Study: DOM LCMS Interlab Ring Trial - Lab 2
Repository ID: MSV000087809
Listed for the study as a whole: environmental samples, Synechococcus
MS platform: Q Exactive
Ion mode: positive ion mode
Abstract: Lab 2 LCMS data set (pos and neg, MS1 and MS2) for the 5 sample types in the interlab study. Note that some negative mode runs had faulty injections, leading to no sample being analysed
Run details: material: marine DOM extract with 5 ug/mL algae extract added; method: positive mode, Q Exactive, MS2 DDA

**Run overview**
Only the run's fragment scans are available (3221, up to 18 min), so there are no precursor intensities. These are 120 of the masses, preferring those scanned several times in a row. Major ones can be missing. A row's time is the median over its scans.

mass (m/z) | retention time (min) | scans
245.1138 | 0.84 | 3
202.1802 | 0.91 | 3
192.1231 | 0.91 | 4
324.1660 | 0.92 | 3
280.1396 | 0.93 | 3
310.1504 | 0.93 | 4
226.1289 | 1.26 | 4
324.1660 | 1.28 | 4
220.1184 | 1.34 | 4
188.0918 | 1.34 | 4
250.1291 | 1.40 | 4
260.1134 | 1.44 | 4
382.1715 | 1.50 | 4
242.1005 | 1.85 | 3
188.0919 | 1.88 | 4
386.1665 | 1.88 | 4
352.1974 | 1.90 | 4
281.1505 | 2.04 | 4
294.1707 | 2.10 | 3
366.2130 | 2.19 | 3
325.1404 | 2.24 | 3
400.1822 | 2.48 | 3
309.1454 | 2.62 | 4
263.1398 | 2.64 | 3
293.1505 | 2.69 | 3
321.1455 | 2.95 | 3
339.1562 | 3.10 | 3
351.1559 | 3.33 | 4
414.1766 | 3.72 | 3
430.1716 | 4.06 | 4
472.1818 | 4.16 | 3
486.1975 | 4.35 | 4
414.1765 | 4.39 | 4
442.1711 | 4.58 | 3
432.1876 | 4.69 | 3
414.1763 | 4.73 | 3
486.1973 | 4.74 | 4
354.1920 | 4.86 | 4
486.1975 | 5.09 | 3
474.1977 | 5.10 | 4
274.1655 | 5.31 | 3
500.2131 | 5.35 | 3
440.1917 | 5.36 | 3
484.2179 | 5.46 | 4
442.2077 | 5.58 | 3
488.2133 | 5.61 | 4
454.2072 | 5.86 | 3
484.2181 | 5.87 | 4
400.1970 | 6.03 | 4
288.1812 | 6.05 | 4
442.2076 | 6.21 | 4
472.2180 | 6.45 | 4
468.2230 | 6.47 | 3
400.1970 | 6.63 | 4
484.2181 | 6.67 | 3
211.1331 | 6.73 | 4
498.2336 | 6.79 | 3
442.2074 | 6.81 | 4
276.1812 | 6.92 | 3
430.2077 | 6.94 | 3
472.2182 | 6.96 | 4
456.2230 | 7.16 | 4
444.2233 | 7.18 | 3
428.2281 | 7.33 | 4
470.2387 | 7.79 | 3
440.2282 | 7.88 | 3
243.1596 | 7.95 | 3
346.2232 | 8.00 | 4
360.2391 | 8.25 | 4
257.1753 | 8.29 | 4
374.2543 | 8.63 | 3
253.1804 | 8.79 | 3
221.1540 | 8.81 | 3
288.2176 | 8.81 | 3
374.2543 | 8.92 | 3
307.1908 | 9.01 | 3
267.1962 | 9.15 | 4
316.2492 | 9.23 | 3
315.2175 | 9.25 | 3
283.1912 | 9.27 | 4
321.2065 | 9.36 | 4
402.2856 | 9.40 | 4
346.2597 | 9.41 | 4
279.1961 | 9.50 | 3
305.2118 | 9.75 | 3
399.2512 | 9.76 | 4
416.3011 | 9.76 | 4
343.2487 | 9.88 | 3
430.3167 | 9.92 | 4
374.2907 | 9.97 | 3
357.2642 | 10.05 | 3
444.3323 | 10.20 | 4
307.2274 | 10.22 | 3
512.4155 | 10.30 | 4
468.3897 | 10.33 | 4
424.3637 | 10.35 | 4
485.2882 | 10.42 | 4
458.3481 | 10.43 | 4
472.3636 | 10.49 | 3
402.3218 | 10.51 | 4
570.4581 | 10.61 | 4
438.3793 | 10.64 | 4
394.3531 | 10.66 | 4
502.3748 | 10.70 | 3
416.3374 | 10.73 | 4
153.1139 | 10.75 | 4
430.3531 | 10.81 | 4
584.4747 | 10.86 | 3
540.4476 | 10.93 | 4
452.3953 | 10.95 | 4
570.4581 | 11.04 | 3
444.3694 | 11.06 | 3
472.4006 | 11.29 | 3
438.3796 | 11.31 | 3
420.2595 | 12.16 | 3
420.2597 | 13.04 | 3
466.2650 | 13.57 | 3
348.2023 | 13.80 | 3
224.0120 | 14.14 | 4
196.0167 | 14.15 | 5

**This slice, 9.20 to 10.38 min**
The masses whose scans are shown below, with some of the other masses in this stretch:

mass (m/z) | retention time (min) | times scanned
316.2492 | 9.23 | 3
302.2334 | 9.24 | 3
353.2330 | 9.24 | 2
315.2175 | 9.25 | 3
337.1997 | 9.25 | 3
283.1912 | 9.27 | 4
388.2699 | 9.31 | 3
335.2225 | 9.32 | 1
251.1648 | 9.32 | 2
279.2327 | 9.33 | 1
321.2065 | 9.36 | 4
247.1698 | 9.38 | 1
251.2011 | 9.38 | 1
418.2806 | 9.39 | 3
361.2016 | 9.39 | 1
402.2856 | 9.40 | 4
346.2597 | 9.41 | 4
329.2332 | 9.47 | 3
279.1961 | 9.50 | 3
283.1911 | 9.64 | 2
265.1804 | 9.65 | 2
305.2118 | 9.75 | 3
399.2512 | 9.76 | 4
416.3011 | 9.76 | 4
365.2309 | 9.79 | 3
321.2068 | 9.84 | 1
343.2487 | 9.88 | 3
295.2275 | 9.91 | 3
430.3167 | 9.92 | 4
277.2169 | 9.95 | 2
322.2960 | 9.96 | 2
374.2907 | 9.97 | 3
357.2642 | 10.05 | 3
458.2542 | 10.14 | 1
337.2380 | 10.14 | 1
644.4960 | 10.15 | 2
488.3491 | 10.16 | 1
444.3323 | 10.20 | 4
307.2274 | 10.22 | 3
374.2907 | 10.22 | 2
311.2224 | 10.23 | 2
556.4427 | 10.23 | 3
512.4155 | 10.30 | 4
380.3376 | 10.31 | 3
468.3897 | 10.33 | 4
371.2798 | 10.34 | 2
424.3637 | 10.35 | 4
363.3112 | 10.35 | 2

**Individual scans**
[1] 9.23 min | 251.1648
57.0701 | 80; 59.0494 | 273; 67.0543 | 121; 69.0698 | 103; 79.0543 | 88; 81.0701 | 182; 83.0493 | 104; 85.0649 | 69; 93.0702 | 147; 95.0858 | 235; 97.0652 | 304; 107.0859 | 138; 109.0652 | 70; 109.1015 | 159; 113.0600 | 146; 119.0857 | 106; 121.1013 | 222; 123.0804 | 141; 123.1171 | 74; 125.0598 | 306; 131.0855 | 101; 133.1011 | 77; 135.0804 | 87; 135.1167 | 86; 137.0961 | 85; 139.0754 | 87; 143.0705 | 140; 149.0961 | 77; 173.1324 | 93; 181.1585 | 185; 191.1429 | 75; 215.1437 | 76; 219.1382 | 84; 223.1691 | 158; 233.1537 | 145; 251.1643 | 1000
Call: Composition C15H23O3+; not identified further. Confidence 1.00.
Fragment ions: 251.1643 C15H23O3+ precursor; 233.1537 C15H21O2+ loss of H2O; 223.1691 C14H23O2+ loss of CO; 219.1382 C14H19O2+ loss of CH4O; 215.1437 C15H19O+ loss of 2 H2O; 191.1429 C13H19O+ loss of C2H4O2; 181.1585 C12H21O+ loss of C3H2O2; 173.1324 C13H17+ loss of C2H6O3; 149.0961 C10H13O+ loss of C5H10O2; 143.0705 C7H11O3+ loss of C8H12; 139.0754 C8H11O2+ loss of C7H12O; 137.0961 C9H13O+ loss of C6H10O2; 135.1167 C10H15+ loss of C5H8O3; 135.0804 C9H11O+ loss of C6H12O2; 133.1011 C10H13+ loss of C5H10O3; 131.0855 C10H11+ loss of C5H12O3; 125.0598 C7H9O2+ loss of C8H14O; 123.1171 C9H15+ loss of C6H8O3; 121.1013 C9H13+ loss of C6H10O3; 119.0857 C9H11+ loss of C6H12O3; 113.0600 C6H9O2+ loss of C9H14O; 109.1015 C8H13+ loss of C7H10O3; 109.0652 C7H9O+ loss of C8H14O2; 107.0859 C8H11+ loss of C7H12O3; 97.0652 C6H9O+ loss of C9H14O2; 95.0858 C7H11+ loss of C8H12O3; 93.0702 C7H9+ loss of C8H14O3; 85.0649 C5H9O+ loss of C10H14O2; 83.0493 C5H7O+ loss of C10H16O2; 81.0701 C6H9+ loss of C9H14O3; 79.0543 C6H7+ loss of C9H16O3; 69.0698 C5H9+ loss of C10H14O3; 67.0543 C5H7+ loss of C10H16O3; 59.0494 C3H7O+ loss of C12H16O2; 57.0701 C4H9+ loss of C11H14O3

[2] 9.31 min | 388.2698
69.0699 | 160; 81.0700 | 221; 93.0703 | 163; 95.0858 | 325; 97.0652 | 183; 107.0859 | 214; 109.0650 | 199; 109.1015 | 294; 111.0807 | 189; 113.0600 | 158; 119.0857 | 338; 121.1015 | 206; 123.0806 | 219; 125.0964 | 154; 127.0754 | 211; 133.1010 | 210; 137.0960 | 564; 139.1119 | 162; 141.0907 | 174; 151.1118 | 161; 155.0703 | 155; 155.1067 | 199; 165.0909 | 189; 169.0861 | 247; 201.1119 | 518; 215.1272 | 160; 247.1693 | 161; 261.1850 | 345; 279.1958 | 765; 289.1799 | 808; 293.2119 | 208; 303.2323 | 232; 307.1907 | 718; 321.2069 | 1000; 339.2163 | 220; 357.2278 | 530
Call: Likely formula C20H34O6 ([M+NH4]+, ion C20H38NO6+). Confidence 0.93.
Fragment ions: 357.2278 C19H33O6+ loss of CH5N; 339.2163 C19H31O5+; 321.2069 C19H29O4+; 307.1907 C18H27O4+; 293.2119 C18H29O3+; 289.1799 C18H25O3+; 279.1958 C17H27O3+; 261.1850 C17H25O2+; 215.1272 C11H19O4+ loss of C9H19NO2; 201.1119 C10H17O4+ loss of C10H21NO2; 169.0861 C9H13O3+; 165.0909 C10H13O2+; 155.1067 C9H15O2+; 155.0703 C8H11O3+; 151.1118 C10H15O+; 141.0907 C8H13O2+; 139.1119 C9H15O+; 137.0960 C9H13O+; 133.1010 C10H13+; 127.0754 C7H11O2+; 125.0964 C8H13O+; 121.1015 C9H13+; 119.0857 C9H11+; 113.0600 C6H9O2+; 111.0807 C7H11O+; 109.1015 C8H13+; 109.0650 C7H9O+; 107.0859 C8H11+; 97.0652 C6H9O+; 95.0858 C7H11+; 93.0703 C7H9+; 81.0700 C6H9+; 69.0699 C5H9+

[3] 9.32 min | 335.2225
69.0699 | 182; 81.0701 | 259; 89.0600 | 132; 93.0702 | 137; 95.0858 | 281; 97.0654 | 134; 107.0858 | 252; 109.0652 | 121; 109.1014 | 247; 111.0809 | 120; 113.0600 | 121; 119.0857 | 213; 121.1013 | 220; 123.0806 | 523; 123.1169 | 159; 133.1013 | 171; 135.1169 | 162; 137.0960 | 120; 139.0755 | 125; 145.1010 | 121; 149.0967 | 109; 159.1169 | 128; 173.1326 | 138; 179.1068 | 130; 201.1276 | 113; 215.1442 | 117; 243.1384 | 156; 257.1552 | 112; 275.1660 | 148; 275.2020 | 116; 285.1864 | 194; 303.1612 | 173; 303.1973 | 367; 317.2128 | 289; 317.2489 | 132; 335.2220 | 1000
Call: Composition C20H31O4+; not identified further. Confidence 1.00.
Fragment ions: 335.2220 C20H31O4+ precursor; 317.2128 C20H29O3+ loss of H2O; 285.1864 C19H25O2+; 275.2020 C18H27O2+ loss of C2H4O2; 215.1442 C15H19O+ loss of C5H12O3; 201.1276 C14H17O+ loss of C6H14O3; 179.1068 C11H15O2+ loss of C9H16O2; 173.1326 C13H17+ loss of C7H14O4; 159.1169 C12H15+ loss of C8H16O4; 149.0967 C10H13O+ loss of C10H18O3; 145.1010 C11H13+ loss of C9H18O4; 139.0755 C8H11O2+ loss of C12H20O2; 137.0960 C9H13O+ loss of C11H18O3; 135.1169 C10H15+; 133.1013 C10H13+; 123.1169 C9H15+; 121.1013 C9H13+; 119.0857 C9H11+; 113.0600 C6H9O2+; 111.0809 C7H11O+; 109.1014 C8H13+; 109.0652 C7H9O+; 107.0858 C8H11+; 97.0654 C6H9O+; 95.0858 C7H11+; 93.0702 C7H9+; 81.0701 C6H9+; 69.0699 C5H9+

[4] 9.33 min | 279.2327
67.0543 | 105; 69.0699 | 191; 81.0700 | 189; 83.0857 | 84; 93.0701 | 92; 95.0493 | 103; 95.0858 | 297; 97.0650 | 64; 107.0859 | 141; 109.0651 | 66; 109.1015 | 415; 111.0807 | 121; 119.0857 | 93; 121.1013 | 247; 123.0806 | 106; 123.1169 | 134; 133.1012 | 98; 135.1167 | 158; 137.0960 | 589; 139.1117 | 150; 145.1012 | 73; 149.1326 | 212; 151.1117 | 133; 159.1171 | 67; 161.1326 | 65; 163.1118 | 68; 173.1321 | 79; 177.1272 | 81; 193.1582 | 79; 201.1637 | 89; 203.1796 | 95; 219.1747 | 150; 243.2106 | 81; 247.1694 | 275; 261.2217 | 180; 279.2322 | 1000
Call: Composition C18H31O2+; not identified further. Confidence 0.99.
Fragment ions: 279.2322 C18H31O2+ precursor; 261.2217 C18H29O+ loss of H2O; 243.2106 C18H27+ loss of 2 H2O; 219.1747 C15H23O+ loss of C3H8O; 203.1796 C15H23+ loss of C3H8O2; 201.1637 C15H21+; 193.1582 C13H21O+ loss of C5H10O; 177.1272 C12H17O+ loss of C6H14O; 163.1118 C11H15O+ loss of C7H16O; 161.1326 C12H17+ loss of C6H14O2; 151.1117 C10H15O+ loss of C8H16O; 149.1326 C11H17+ loss of C7H14O2; 145.1012 C11H13+; 139.1117 C9H15O+ loss of C9H16O; 137.0960 C9H13O+ loss of C9H18O; 135.1167 C10H15+ loss of C8H16O2; 133.1012 C10H13+ loss of C8H18O2; 123.1169 C9H15+ loss of C9H16O2; 121.1013 C9H13+ loss of C9H18O2; 119.0857 C9H11+ loss of C9H20O2; 111.0807 C7H11O+ loss of C11H20O; 109.1015 C8H13+ loss of C10H18O2; 109.0651 C7H9O+ loss of C11H22O; 107.0859 C8H11+ loss of C10H20O2; 97.0650 C6H9O+ loss of C12H22O; 95.0858 C7H11+ loss of C11H20O2; 95.0493 C6H7O+ loss of C12H24O; 93.0701 C7H9+ loss of C11H22O2; 83.0857 C6H11+ loss of C12H20O2; 81.0700 C6H9+ loss of C12H22O2; 69.0699 C5H9+; 67.0543 C5H7+

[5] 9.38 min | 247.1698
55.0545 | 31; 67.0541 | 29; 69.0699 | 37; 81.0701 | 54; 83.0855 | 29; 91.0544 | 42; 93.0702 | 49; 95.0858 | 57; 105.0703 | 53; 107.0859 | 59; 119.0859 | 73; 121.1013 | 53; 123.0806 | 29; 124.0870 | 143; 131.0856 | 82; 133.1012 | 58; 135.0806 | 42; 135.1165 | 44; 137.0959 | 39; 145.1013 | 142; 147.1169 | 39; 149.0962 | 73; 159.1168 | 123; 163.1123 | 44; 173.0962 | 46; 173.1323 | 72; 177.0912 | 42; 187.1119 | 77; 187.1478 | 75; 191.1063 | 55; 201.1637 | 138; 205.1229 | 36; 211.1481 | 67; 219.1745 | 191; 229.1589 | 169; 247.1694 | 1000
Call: Composition C16H23O2+; not identified further. Confidence 1.00.
Fragment ions: 247.1694 C16H23O2+ precursor; 229.1589 C16H21O+ loss of H2O; 219.1745 C15H23O+ loss of CO; 211.1481 C16H19+ loss of 2 H2O; 205.1229 C13H17O2+ loss of C3H6; 201.1637 C15H21+ loss of CH2O2; 191.1063 C12H15O2+ loss of C4H8; 187.1478 C14H19+ loss of C2H4O2; 187.1119 C13H15O+ loss of C3H8O; 177.0912 C11H13O2+ loss of C5H10; 173.1323 C13H17+ loss of C3H6O2; 173.0962 C12H13O+ loss of C4H10O; 163.1123 C11H15O+ loss of C5H8O; 159.1168 C12H15+ loss of C4H8O2; 149.0962 C10H13O+ loss of C6H10O; 147.1169 C11H15+ loss of C5H8O2; 145.1013 C11H13+ loss of C5H10O2; 137.0959 C9H13O+ loss of C7H10O; 135.1165 C10H15+ loss of C6H8O2; 135.0806 C9H11O+ loss of C7H12O; 133.1012 C10H13+ loss of C6H10O2; 131.0856 C10H11+ loss of C6H12O2; 121.1013 C9H13+ loss of C7H10O2; 119.0859 C9H11+ loss of C7H12O2; 107.0859 C8H11+ loss of C8H12O2; 105.0703 C8H9+ loss of C8H14O2; 95.0858 C7H11+ loss of C9H12O2; 93.0702 C7H9+ loss of C9H14O2; 91.0544 C7H7+ loss of C9H16O2; 83.0855 C6H11+ loss of C10H12O2; 81.0701 C6H9+ loss of C10H14O2; 69.0699 C5H9+ loss of C11H14O2; 67.0541 C5H7+ loss of C11H16O2; 55.0545 C4H7+ loss of C12H16O2

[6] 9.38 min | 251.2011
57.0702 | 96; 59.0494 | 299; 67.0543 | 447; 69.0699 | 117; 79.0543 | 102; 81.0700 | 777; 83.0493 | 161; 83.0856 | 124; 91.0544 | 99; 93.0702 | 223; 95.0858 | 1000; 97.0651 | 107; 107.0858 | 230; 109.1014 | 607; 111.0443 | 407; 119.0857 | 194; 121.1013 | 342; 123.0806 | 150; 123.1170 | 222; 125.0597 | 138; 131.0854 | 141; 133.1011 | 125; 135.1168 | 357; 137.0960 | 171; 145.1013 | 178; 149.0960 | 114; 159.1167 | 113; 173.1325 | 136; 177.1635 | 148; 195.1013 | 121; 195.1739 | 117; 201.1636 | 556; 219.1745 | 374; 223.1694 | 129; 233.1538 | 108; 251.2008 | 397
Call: Composition C16H27O2+; not identified further. Confidence 1.00.
Fragment ions: 251.2008 C16H27O2+ precursor; 223.1694 C14H23O2+ loss of C2H4; 219.1745 C15H23O+ loss of CH4O; 201.1636 C15H21+; 195.1739 C13H23O+ loss of C3H4O; 177.1635 C13H21+ loss of C3H6O2; 173.1325 C13H17+; 149.0960 C10H13O+ loss of C6H14O; 137.0960 C9H13O+ loss of C7H14O; 135.1168 C10H15+ loss of C6H12O2; 133.1011 C10H13+ loss of C6H14O2; 131.0854 C10H11+; 125.0597 C7H9O2+ loss of C9H18; 123.1170 C9H15+ loss of C7H12O2; 121.1013 C9H13+ loss of C7H14O2; 119.0857 C9H11+ loss of C7H16O2; 111.0443 C6H7O2+ loss of C10H20; 109.1014 C8H13+ loss of C8H14O2; 107.0858 C8H11+ loss of C8H16O2; 97.0651 C6H9O+ loss of C10H18O; 95.0858 C7H11+ loss of C9H16O2; 93.0702 C7H9+ loss of C9H18O2; 91.0544 C7H7+ loss of C9H20O2; 83.0856 C6H11+ loss of C10H16O2; 83.0493 C5H7O+ loss of C11H20O; 81.0700 C6H9+ loss of C10H18O2; 79.0543 C6H7+ loss of C10H20O2; 69.0699 C5H9+ loss of C11H18O2; 67.0543 C5H7+ loss of C11H20O2; 59.0494 C3H7O+ loss of C13H20O; 57.0702 C4H9+ loss of C12H18O2

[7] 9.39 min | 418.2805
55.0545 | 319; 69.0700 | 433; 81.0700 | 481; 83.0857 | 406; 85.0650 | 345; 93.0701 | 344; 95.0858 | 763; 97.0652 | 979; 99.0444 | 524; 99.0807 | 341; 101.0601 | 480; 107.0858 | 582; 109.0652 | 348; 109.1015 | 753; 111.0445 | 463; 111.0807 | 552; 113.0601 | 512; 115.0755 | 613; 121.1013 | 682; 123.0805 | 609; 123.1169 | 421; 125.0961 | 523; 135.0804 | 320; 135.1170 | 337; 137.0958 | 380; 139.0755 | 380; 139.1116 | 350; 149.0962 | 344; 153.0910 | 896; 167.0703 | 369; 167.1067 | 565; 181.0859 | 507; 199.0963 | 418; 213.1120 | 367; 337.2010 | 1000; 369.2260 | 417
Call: Likely formula C21H36O7 ([M+NH4]+, ion C21H40NO7+). Confidence 0.97.
Fragment ions: 337.2010 C19H29O5+; 213.1120 C11H17O4+; 199.0963 C10H15O4+; 181.0859 C10H13O3+; 167.1067 C10H15O2+; 167.0703 C9H11O3+; 153.0910 C9H13O2+; 149.0962 C10H13O+; 139.1116 C9H15O+; 139.0755 C8H11O2+; 137.0958 C9H13O+; 135.1170 C10H15+; 135.0804 C9H11O+; 125.0961 C8H13O+; 123.1169 C9H15+; 121.1013 C9H13+; 115.0755 C6H11O2+; 113.0601 C6H9O2+; 111.0807 C7H11O+; 111.0445 C6H7O2+; 109.1015 C8H13+; 109.0652 C7H9O+; 107.0858 C8H11+; 101.0601 C5H9O2+; 99.0807 C6H11O+; 99.0444 C5H7O2+; 97.0652 C6H9O+; 95.0858 C7H11+; 93.0701 C7H9+; 85.0650 C5H9O+; 83.0857 C6H11+; 81.0700 C6H9+; 69.0700 C5H9+; 55.0545 C4H7+

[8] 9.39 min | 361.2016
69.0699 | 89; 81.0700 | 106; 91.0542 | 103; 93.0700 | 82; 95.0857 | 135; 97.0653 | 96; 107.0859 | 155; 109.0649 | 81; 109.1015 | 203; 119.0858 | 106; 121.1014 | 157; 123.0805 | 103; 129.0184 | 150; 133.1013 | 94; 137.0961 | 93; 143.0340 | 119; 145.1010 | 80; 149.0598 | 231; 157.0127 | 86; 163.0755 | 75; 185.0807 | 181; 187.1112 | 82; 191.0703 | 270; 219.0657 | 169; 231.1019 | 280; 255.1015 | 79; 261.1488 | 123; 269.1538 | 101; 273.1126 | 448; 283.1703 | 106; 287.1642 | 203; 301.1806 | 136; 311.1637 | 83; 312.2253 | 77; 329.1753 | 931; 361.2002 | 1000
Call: Composition C21H29O5+; not identified further. Confidence 1.00.
Fragment ions: 361.2002 C21H29O5+ precursor; 329.1753 C20H25O4+ loss of CH4O; 311.1637 C20H23O3+; 301.1806 C19H25O3+ loss of C2H4O2; 287.1642 C18H23O3+ loss of C3H6O2; 283.1703 C19H23O2+ loss of C2H6O3; 273.1126 C16H17O4+ loss of C5H12O; 269.1538 C18H21O2+ loss of C3H8O3; 261.1488 C16H21O3+ loss of C5H8O2; 231.1019 C14H15O3+ loss of C7H14O2; 219.0657 C12H11O4+ loss of C9H18O; 191.0703 C11H11O3+ loss of C10H18O2; 187.1112 C13H15O+ loss of C8H14O4; 185.0807 C9H13O4+ loss of C12H16O; 163.0755 C10H11O2+ loss of C11H18O3; 157.0127 C6H5O5+; 149.0598 C9H9O2+; 145.1010 C11H13+; 143.0340 C6H7O4+; 137.0961 C9H13O+; 133.1013 C10H13+; 129.0184 C5H5O4+; 121.1014 C9H13+; 119.0858 C9H11+; 109.1015 C8H13+; 109.0649 C7H9O+; 107.0859 C8H11+; 97.0653 C6H9O+; 95.0857 C7H11+; 93.0700 C7H9+; 91.0542 C7H7+; 81.0700 C6H9+; 69.0699 C5H9+

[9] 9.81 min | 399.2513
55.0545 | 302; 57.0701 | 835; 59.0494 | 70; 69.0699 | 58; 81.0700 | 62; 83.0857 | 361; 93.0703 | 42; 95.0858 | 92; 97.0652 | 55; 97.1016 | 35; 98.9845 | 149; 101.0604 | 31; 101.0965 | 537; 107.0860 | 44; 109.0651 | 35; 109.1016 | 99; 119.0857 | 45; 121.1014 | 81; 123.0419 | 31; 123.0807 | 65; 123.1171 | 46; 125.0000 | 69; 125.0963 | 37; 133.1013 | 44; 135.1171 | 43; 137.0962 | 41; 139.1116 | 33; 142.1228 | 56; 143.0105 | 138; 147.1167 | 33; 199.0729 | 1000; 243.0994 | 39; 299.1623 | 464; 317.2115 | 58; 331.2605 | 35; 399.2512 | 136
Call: Best structure, with high confidence: Tri(butoxyethyl)phosphate, CCCCOCCOP(=O)(OCCOCCCC)OCCOCCCC (C18H39O7P, [M+H]+). Confidence 0.94. Class: Organic phosphoric acids and derivatives.
Fragment ions: 399.2512 C18H40O7P+ precursor; 299.1623 C12H28O6P+ from *OP(=O)(OCCOCCCC)OCCOCCCC; 199.0729 C6H16O5P+; 143.0105 C2H8O5P+; 137.0962 C9H13O+; 135.1171 C10H15+; 133.1013 C10H13+; 125.0000 C2H6O4P+; 123.1171 C9H15+; 121.1014 C9H13+; 119.0857 C9H11+; 109.1016 C8H13+; 107.0860 C8H11+; 101.0965 C6H13O+ from *CCOCCCC; 98.9845 H4O4P+; 97.0652 C6H9O+; 95.0858 C7H11+; 93.0703 C7H9+; 83.0857 C6H11+; 81.0700 C6H9+; 69.0699 C5H9+; 59.0494 C3H7O+; 57.0701 C4H9+ from *CCCC; 55.0545 C4H7+
Chance of each structure for C18H39O7P [M+H]+: Tri(butoxyethyl)phosphate, CCCCOCCOP(=O)(OCCOCCCC)OCCOCCCC: 0.94; other: 0.06

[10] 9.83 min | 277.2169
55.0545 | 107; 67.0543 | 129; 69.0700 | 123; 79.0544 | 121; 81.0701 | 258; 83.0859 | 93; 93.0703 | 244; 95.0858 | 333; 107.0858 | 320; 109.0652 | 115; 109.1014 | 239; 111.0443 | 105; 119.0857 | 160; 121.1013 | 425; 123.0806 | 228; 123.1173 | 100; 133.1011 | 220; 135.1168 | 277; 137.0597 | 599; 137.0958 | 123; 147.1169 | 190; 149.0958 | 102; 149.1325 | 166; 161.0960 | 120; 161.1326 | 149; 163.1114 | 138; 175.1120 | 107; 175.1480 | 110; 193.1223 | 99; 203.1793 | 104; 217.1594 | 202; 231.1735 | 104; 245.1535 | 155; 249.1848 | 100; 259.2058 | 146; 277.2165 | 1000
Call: Composition C18H29O2+; not identified further. Confidence 1.00.
Fragment ions: 277.2165 C18H29O2+ precursor; 259.2058 C18H27O+ loss of H2O; 249.1848 C16H25O2+ loss of C2H4; 217.1594 C15H21O+ loss of C3H8O; 203.1793 C15H23+ loss of C3H6O2; 193.1223 C12H17O2+ loss of C6H12; 175.1480 C13H19+ loss of C5H10O2; 175.1120 C12H15O+ loss of C6H14O; 163.1114 C11H15O+ loss of C7H14O; 161.1326 C12H17+ loss of C6H12O2; 161.0960 C11H13O+ loss of C7H16O; 149.1325 C11H17+ loss of C7H12O2; 149.0958 C10H13O+ loss of C8H16O; 147.1169 C11H15+ loss of C7H14O2; 137.0958 C9H13O+ loss of C9H16O; 137.0597 C8H9O2+ loss of C10H20; 135.1168 C10H15+ loss of C8H14O2; 133.1011 C10H13+ loss of C8H16O2; 123.1173 C9H15+ loss of C9H14O2; 121.1013 C9H13+ loss of C9H16O2; 119.0857 C9H11+ loss of C9H18O2; 111.0443 C6H7O2+ loss of C12H22; 109.1014 C8H13+ loss of C10H16O2; 109.0652 C7H9O+ loss of C11H20O; 107.0858 C8H11+ loss of C10H18O2; 95.0858 C7H11+ loss of C11H18O2; 93.0703 C7H9+ loss of C11H20O2; 83.0859 C6H11+ loss of C12H18O2; 81.0701 C6H9+ loss of C12H20O2; 79.0544 C6H7+ loss of C12H22O2; 69.0700 C5H9+; 67.0543 C5H7+; 55.0545 C4H7+

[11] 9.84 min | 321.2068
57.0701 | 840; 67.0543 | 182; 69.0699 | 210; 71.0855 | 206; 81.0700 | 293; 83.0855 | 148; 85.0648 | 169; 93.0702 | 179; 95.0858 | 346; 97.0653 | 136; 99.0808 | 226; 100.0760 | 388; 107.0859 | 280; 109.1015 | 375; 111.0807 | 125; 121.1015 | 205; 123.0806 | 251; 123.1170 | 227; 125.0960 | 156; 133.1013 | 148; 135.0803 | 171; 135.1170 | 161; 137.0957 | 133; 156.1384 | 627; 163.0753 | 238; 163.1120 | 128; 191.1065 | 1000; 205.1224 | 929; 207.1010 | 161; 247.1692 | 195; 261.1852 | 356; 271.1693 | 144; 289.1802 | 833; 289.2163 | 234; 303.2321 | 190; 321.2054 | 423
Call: Composition C19H29O4+; not identified further. Confidence 0.95.
Fragment ions: 321.2054 C19H29O4+ precursor; 289.1802 C18H25O3+ loss of CH4O; 271.1693 C18H23O2+; 261.1852 C17H25O2+ loss of C2H4O2; 247.1692 C16H23O2+ loss of C3H6O2; 207.1010 C12H15O3+ loss of C7H14O; 205.1224 C13H17O2+ loss of C6H12O2; 191.1065 C12H15O2+ loss of C7H14O2; 163.1120 C11H15O+ loss of C8H14O3; 163.0753 C10H11O2+ loss of C9H18O2; 137.0957 C9H13O+ loss of C10H16O3; 135.1170 C10H15+ loss of C9H14O4; 135.0803 C9H11O+ loss of C10H18O3; 133.1013 C10H13+ loss of C9H16O4; 125.0960 C8H13O+ loss of C11H16O3; 123.1170 C9H15+ loss of C10H14O4; 121.1015 C9H13+; 111.0807 C7H11O+; 109.1015 C8H13+; 107.0859 C8H11+; 99.0808 C6H11O+; 97.0653 C6H9O+; 95.0858 C7H11+; 93.0702 C7H9+; 85.0648 C5H9O+; 83.0855 C6H11+; 81.0700 C6H9+; 71.0855 C5H11+; 69.0699 C5H9+; 67.0543 C5H7+; 57.0701 C4H9+

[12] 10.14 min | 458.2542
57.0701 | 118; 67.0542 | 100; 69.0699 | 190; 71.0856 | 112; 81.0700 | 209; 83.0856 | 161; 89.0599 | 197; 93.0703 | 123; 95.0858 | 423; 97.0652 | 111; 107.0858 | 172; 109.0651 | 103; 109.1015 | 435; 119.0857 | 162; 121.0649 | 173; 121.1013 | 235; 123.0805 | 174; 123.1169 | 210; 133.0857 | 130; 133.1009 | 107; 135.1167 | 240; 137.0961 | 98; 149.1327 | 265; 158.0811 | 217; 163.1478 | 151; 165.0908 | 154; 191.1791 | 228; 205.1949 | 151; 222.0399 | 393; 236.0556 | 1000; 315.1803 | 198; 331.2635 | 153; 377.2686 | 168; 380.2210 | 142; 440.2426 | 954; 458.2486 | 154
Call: Composition C26H36NO6+; not identified further. Confidence 0.99.
Fragment ions: 440.2426 C26H34NO5+ loss of H2O; 380.2210 C24H30NO3+ loss of C2H6O3; 315.1803 C16H27O6+ loss of C10H9N; 236.0556 C11H10NO5+; 222.0399 C10H8NO5+; 205.1949 C15H25+; 191.1791 C14H23+; 165.0908 C10H13O2+; 163.1478 C12H19+; 158.0811 C7H12NO3+; 149.1327 C11H17+; 137.0961 C9H13O+; 135.1167 C10H15+; 133.1009 C10H13+; 123.1169 C9H15+; 121.1013 C9H13+; 121.0649 C8H9O+; 119.0857 C9H11+; 109.1015 C8H13+; 109.0651 C7H9O+; 107.0858 C8H11+; 97.0652 C6H9O+; 95.0858 C7H11+; 93.0703 C7H9+; 83.0856 C6H11+; 81.0700 C6H9+; 71.0856 C5H11+; 69.0699 C5H9+; 67.0542 C5H7+; 57.0701 C4H9+

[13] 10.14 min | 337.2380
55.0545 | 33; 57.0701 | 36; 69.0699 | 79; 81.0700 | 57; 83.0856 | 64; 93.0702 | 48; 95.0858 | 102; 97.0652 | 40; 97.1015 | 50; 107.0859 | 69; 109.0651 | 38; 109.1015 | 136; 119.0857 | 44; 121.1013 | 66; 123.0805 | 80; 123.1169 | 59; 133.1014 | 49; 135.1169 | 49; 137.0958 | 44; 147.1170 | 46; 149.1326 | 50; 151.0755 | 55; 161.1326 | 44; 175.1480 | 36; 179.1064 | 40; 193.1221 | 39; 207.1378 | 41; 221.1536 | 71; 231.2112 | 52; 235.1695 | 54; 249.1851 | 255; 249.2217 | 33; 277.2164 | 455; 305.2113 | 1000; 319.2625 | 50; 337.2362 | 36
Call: Composition C20H33O4+; not identified further. Confidence 1.00.
Fragment ions: 337.2362 C20H33O4+ precursor; 305.2113 C19H29O3+ loss of CH4O; 277.2164 C18H29O2+ loss of C2H4O2; 249.1851 C16H25O2+ loss of C4H8O2; 235.1695 C15H23O2+ loss of C5H10O2; 231.2112 C17H27+ loss of C3H6O4; 221.1536 C14H21O2+ loss of C6H12O2; 207.1378 C13H19O2+ loss of C7H14O2; 161.1326 C12H17+ loss of C8H16O4; 151.0755 C9H11O2+ loss of C11H22O2; 149.1326 C11H17+ loss of C9H16O4; 147.1170 C11H15+ loss of C9H18O4; 137.0958 C9H13O+; 135.1169 C10H15+; 133.1014 C10H13+; 123.1169 C9H15+; 121.1013 C9H13+; 119.0857 C9H11+; 109.1015 C8H13+; 107.0859 C8H11+; 97.1015 C7H13+; 97.0652 C6H9O+; 95.0858 C7H11+; 93.0702 C7H9+; 83.0856 C6H11+; 81.0700 C6H9+; 69.0699 C5H9+

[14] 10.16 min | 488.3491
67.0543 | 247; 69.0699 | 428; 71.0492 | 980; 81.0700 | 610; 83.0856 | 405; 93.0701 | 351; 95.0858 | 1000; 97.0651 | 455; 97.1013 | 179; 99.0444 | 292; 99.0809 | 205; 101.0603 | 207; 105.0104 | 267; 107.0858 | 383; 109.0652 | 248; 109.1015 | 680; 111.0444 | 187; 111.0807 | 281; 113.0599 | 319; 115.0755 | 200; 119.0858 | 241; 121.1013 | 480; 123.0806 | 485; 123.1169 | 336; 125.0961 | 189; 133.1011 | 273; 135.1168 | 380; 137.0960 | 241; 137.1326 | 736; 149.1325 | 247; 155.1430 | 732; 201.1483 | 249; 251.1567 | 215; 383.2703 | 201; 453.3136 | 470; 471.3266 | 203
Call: Formula only (level 4): C28H45N3O4, [M+H]+.
Fragment ions: 453.3136 C28H41N2O3+ loss of H2O + NH3; 383.2703 C24H35N2O2+ loss of C4H11NO2; 201.1483 C11H21O3+; 155.1430 C10H19O+; 149.1325 C11H17+; 137.1326 C10H17+; 137.0960 C9H13O+; 135.1168 C10H15+; 133.1011 C10H13+; 125.0961 C8H13O+; 123.1169 C9H15+; 121.1013 C9H13+; 119.0858 C9H11+; 115.0755 C6H11O2+; 113.0599 C6H9O2+; 111.0807 C7H11O+; 111.0444 C6H7O2+; 109.1015 C8H13+; 109.0652 C7H9O+; 107.0858 C8H11+; 101.0603 C5H9O2+; 99.0809 C6H11O+; 99.0444 C5H7O2+; 97.1013 C7H13+; 97.0651 C6H9O+; 95.0858 C7H11+; 93.0701 C7H9+; 83.0856 C6H11+; 81.0700 C6H9+; 71.0492 C4H7O+; 69.0699 C5H9+; 67.0543 C5H7+

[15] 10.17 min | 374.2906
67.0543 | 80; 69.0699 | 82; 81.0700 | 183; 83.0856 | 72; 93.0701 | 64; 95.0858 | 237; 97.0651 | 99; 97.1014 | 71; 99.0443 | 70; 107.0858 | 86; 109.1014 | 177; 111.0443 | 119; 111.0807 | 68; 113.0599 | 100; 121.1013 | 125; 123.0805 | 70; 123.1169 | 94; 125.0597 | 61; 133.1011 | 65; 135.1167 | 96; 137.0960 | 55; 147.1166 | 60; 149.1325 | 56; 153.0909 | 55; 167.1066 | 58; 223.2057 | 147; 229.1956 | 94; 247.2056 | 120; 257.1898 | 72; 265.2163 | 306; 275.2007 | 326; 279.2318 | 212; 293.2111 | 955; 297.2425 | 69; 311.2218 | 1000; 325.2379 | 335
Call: Composition C20H40NO5+; not identified further. Confidence 1.00.
Fragment ions: 325.2379 C19H33O4+; 311.2218 C18H31O4+; 297.2425 C18H33O3+ loss of C2H7NO2; 293.2111 C18H29O3+; 279.2318 C18H31O2+; 275.2007 C18H27O2+; 265.2163 C17H29O2+; 257.1898 C18H25O+; 247.2056 C17H27O+; 229.1956 C17H25+; 223.2057 C15H27O+ loss of C5H13NO4; 167.1066 C10H15O2+; 153.0909 C9H13O2+; 149.1325 C11H17+; 147.1166 C11H15+; 137.0960 C9H13O+; 135.1167 C10H15+; 133.1011 C10H13+; 125.0597 C7H9O2+; 123.1169 C9H15+; 121.1013 C9H13+; 113.0599 C6H9O2+; 111.0807 C7H11O+; 111.0443 C6H7O2+; 109.1014 C8H13+; 107.0858 C8H11+; 99.0443 C5H7O2+; 97.1014 C7H13+; 97.0651 C6H9O+; 95.0858 C7H11+; 93.0701 C7H9+; 83.0856 C6H11+; 81.0700 C6H9+; 69.0699 C5H9+; 67.0543 C5H7+

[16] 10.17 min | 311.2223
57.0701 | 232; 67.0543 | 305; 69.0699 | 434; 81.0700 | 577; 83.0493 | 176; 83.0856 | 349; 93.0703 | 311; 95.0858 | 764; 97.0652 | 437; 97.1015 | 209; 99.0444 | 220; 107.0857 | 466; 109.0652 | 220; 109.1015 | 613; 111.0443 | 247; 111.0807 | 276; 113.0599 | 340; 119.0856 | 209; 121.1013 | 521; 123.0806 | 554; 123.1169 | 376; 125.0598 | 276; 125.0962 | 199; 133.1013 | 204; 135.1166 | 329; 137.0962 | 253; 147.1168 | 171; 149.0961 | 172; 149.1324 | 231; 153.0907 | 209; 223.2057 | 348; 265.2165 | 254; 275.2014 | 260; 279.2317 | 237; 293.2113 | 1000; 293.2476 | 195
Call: Composition C18H31O4+; not identified further. Confidence 1.00.
Fragment ions: 293.2113 C18H29O3+ loss of H2O; 275.2014 C18H27O2+ loss of 2 H2O; 265.2165 C17H29O2+ loss of CH2O2; 223.2057 C15H27O+ loss of C3H4O3; 153.0907 C9H13O2+ loss of C9H18O2; 149.1324 C11H17+ loss of C7H14O4; 149.0961 C10H13O+ loss of C8H18O3; 147.1168 C11H15+ loss of C7H16O4; 137.0962 C9H13O+ loss of C9H18O3; 135.1166 C10H15+ loss of C8H16O4; 133.1013 C10H13+ loss of C8H18O4; 125.0962 C8H13O+ loss of C10H18O3; 125.0598 C7H9O2+ loss of C11H22O2; 123.1169 C9H15+ loss of C9H16O4; 121.1013 C9H13+ loss of C9H18O4; 119.0856 C9H11+ loss of C9H20O4; 113.0599 C6H9O2+ loss of C12H22O2; 111.0807 C7H11O+; 111.0443 C6H7O2+; 109.1015 C8H13+; 109.0652 C7H9O+; 107.0857 C8H11+; 99.0444 C5H7O2+; 97.1015 C7H13+; 97.0652 C6H9O+; 95.0858 C7H11+; 93.0703 C7H9+; 83.0856 C6H11+; 83.0493 C5H7O+; 81.0700 C6H9+; 69.0699 C5H9+; 67.0543 C5H7+; 57.0701 C4H9+

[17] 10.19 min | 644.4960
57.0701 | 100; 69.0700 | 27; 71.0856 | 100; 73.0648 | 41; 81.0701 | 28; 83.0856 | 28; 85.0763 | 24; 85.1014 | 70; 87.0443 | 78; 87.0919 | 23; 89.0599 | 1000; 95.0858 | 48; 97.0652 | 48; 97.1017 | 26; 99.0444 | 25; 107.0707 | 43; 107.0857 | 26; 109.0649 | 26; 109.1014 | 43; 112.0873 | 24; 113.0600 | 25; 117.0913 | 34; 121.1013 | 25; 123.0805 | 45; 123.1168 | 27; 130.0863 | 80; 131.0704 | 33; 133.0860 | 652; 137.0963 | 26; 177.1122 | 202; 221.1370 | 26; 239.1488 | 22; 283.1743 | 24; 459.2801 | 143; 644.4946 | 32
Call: Composition C32H70NO11+; not identified further. Confidence 0.96. Class: Organooxygen compounds.
Fragment ions: 644.4946 C32H70NO11+ precursor; 459.2801 C20H43O11+ loss of C12H27N; 177.1122 C8H17O4+; 133.0860 C6H13O3+; 109.1014 C8H13+; 107.0707 C4H11O3+; 97.0652 C6H9O+; 95.0858 C7H11+; 89.0599 C4H9O2+; 87.0443 C4H7O2+; 85.1014 C6H13+; 73.0648 C4H9O+; 71.0856 C5H11+; 57.0701 C4H9+

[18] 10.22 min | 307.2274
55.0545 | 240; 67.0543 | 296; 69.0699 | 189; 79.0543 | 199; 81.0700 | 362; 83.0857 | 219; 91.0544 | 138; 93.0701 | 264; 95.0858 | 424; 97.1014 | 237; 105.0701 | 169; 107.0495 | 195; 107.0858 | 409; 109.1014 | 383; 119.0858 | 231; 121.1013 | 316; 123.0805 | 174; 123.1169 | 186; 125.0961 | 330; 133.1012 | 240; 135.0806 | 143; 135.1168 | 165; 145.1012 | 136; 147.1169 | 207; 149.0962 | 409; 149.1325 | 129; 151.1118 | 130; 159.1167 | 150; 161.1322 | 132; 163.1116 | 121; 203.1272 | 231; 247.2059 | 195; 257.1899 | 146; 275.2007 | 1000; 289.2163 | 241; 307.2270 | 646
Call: Composition C19H31O3+; not identified further. Confidence 1.00.
Fragment ions: 307.2270 C19H31O3+ precursor; 289.2163 C19H29O2+ loss of H2O; 275.2007 C18H27O2+ loss of CH4O; 257.1899 C18H25O+; 247.2059 C17H27O+ loss of C2H4O2; 163.1116 C11H15O+ loss of C8H16O2; 161.1322 C12H17+ loss of C7H14O3; 159.1167 C12H15+ loss of C7H16O3; 151.1118 C10H15O+ loss of C9H16O2; 149.1325 C11H17+ loss of C8H14O3; 149.0962 C10H13O+ loss of C9H18O2; 147.1169 C11H15+ loss of C8H16O3; 145.1012 C11H13+ loss of C8H18O3; 135.1168 C10H15+ loss of C9H16O3; 135.0806 C9H11O+ loss of C10H20O2; 133.1012 C10H13+ loss of C9H18O3; 125.0961 C8H13O+ loss of C11H18O2; 123.1169 C9H15+ loss of C10H16O3; 121.1013 C9H13+ loss of C10H18O3; 119.0858 C9H11+ loss of C10H20O3; 109.1014 C8H13+ loss of C11H18O3; 107.0858 C8H11+; 107.0495 C7H7O+; 105.0701 C8H9+; 97.1014 C7H13+; 95.0858 C7H11+; 93.0701 C7H9+; 91.0544 C7H7+; 83.0857 C6H11+; 81.0700 C6H9+; 79.0543 C6H7+; 69.0699 C5H9+; 67.0543 C5H7+; 55.0545 C4H7+

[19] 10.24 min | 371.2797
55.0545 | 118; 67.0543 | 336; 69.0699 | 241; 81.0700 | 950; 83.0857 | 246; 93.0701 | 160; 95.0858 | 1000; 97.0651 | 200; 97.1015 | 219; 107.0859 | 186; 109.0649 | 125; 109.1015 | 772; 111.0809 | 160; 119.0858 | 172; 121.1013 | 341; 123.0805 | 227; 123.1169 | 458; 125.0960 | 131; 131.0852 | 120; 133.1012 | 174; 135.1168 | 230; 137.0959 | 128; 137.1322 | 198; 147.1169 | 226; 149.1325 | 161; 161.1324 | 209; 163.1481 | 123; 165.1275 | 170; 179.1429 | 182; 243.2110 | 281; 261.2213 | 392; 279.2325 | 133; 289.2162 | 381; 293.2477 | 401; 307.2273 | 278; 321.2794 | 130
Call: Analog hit: MG 18:3 | [M+H]+ | delta +18.0106 | +H2O. Ion formula C21H39O5+. The formula is firmer than the structure.
Fragment ions: 279.2325 C18H31O2+ loss of C3H8O3; 261.2213 C18H29O+; 243.2110 C18H27+; 179.1429 C12H19O+ loss of C9H20O4; 165.1275 C11H17O+; 163.1481 C12H19+; 161.1324 C12H17+; 149.1325 C11H17+; 147.1169 C11H15+; 137.1322 C10H17+; 137.0959 C9H13O+; 135.1168 C10H15+; 133.1012 C10H13+; 131.0852 C10H11+; 125.0960 C8H13O+; 123.1169 C9H15+; 121.1013 C9H13+; 119.0858 C9H11+; 111.0809 C7H11O+; 109.1015 C8H13+; 109.0649 C7H9O+; 107.0859 C8H11+; 97.1015 C7H13+; 97.0651 C6H9O+; 95.0858 C7H11+; 93.0701 C7H9+; 83.0857 C6H11+; 81.0700 C6H9+; 69.0699 C5H9+; 67.0543 C5H7+; 55.0545 C4H7+

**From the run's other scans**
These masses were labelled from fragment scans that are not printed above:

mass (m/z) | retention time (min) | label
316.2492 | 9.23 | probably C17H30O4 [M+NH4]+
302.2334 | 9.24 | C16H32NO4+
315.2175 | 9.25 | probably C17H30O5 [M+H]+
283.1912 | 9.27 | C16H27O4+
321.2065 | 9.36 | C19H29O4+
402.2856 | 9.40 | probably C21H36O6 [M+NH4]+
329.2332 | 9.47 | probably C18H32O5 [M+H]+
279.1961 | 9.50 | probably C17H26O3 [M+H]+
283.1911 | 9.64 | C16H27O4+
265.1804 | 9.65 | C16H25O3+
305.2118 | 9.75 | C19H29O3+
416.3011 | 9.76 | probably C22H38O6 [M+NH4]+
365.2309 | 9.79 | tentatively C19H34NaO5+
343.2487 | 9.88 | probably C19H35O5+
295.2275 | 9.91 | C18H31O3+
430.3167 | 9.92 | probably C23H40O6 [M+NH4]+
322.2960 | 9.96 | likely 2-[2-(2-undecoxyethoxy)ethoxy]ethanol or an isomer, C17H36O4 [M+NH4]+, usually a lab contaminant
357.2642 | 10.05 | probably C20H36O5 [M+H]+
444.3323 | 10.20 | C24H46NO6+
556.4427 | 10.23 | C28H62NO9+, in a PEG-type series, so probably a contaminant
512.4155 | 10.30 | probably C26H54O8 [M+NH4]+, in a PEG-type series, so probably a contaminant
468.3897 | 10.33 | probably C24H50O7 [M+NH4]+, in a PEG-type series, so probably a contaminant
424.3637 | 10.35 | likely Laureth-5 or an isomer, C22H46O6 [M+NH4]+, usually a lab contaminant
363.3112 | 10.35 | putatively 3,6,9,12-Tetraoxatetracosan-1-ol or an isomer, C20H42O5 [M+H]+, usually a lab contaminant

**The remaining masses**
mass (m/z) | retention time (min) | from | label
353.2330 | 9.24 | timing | probably [M+H-H2O]+ of the molecule that gives 388.2699 (C20H34O6)
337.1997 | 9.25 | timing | probably [M+Na]+ of the molecule that gives 315.2175 (C17H30O5)
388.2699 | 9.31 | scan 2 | probably C20H34O6 [M+NH4]+
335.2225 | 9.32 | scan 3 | C20H31O4+
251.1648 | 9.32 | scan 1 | C15H23O3+
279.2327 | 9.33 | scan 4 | C18H31O2+
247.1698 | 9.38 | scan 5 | C16H23O2+
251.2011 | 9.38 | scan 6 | C16H27O2+
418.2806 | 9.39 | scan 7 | probably C21H36O7 [M+NH4]+
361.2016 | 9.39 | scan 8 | C21H29O5+
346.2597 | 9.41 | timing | probably [M+NH4]+ of the molecule that gives 329.2332 (C18H32O5)
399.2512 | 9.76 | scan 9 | Tri(butoxyethyl)phosphate, C18H39O7P [M+H]+, usually a lab contaminant
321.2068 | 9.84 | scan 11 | C19H29O4+
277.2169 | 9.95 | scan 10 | C18H29O2+
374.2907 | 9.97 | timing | probably [M+NH4]+ of the molecule that gives 357.2642 (C20H36O5)
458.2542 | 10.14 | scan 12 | C26H36NO6+
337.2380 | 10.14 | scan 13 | C20H33O4+
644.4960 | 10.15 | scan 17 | C32H70NO11+, in a PEG-type series, so probably a contaminant
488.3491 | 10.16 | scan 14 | probably C28H45N3O4 [M+H]+
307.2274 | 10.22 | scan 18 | C19H31O3+
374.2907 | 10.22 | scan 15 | C20H40NO5+
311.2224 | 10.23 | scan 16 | C18H31O4+
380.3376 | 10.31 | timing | probably [M+NH4]+ of the molecule that gives 363.3112 (putatively 3,6,9,12-Tetraoxatetracosan-1-ol or an isomer), usually a lab contaminant
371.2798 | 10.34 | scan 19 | C21H39O5+

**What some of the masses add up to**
- At 9.25 min, 2 masses probably come from one molecule, C17H30O5: 315.2175 [M+H]+ and 337.1997 [M+Na]+.
- At 9.31 min, 2 masses probably come from one molecule, C20H34O6: 388.2699 [M+NH4]+ and 353.2330 [M+H-H2O]+.
- At 9.47 min, 2 masses probably come from one molecule, C18H32O5: 329.2332 [M+H]+ and 346.2597 [M+NH4]+.
- At 10.05 min, 2 masses probably come from one molecule, C20H36O5: 357.2642 [M+H]+ and 374.2907 [M+NH4]+.
- At 10.35 min, 2 masses probably come from one molecule, putatively 3,6,9,12-Tetraoxatetracosan-1-ol or an isomer (C20H42O5), usually a lab contaminant: 363.3112 [M+H]+ and 380.3376 [M+NH4]+.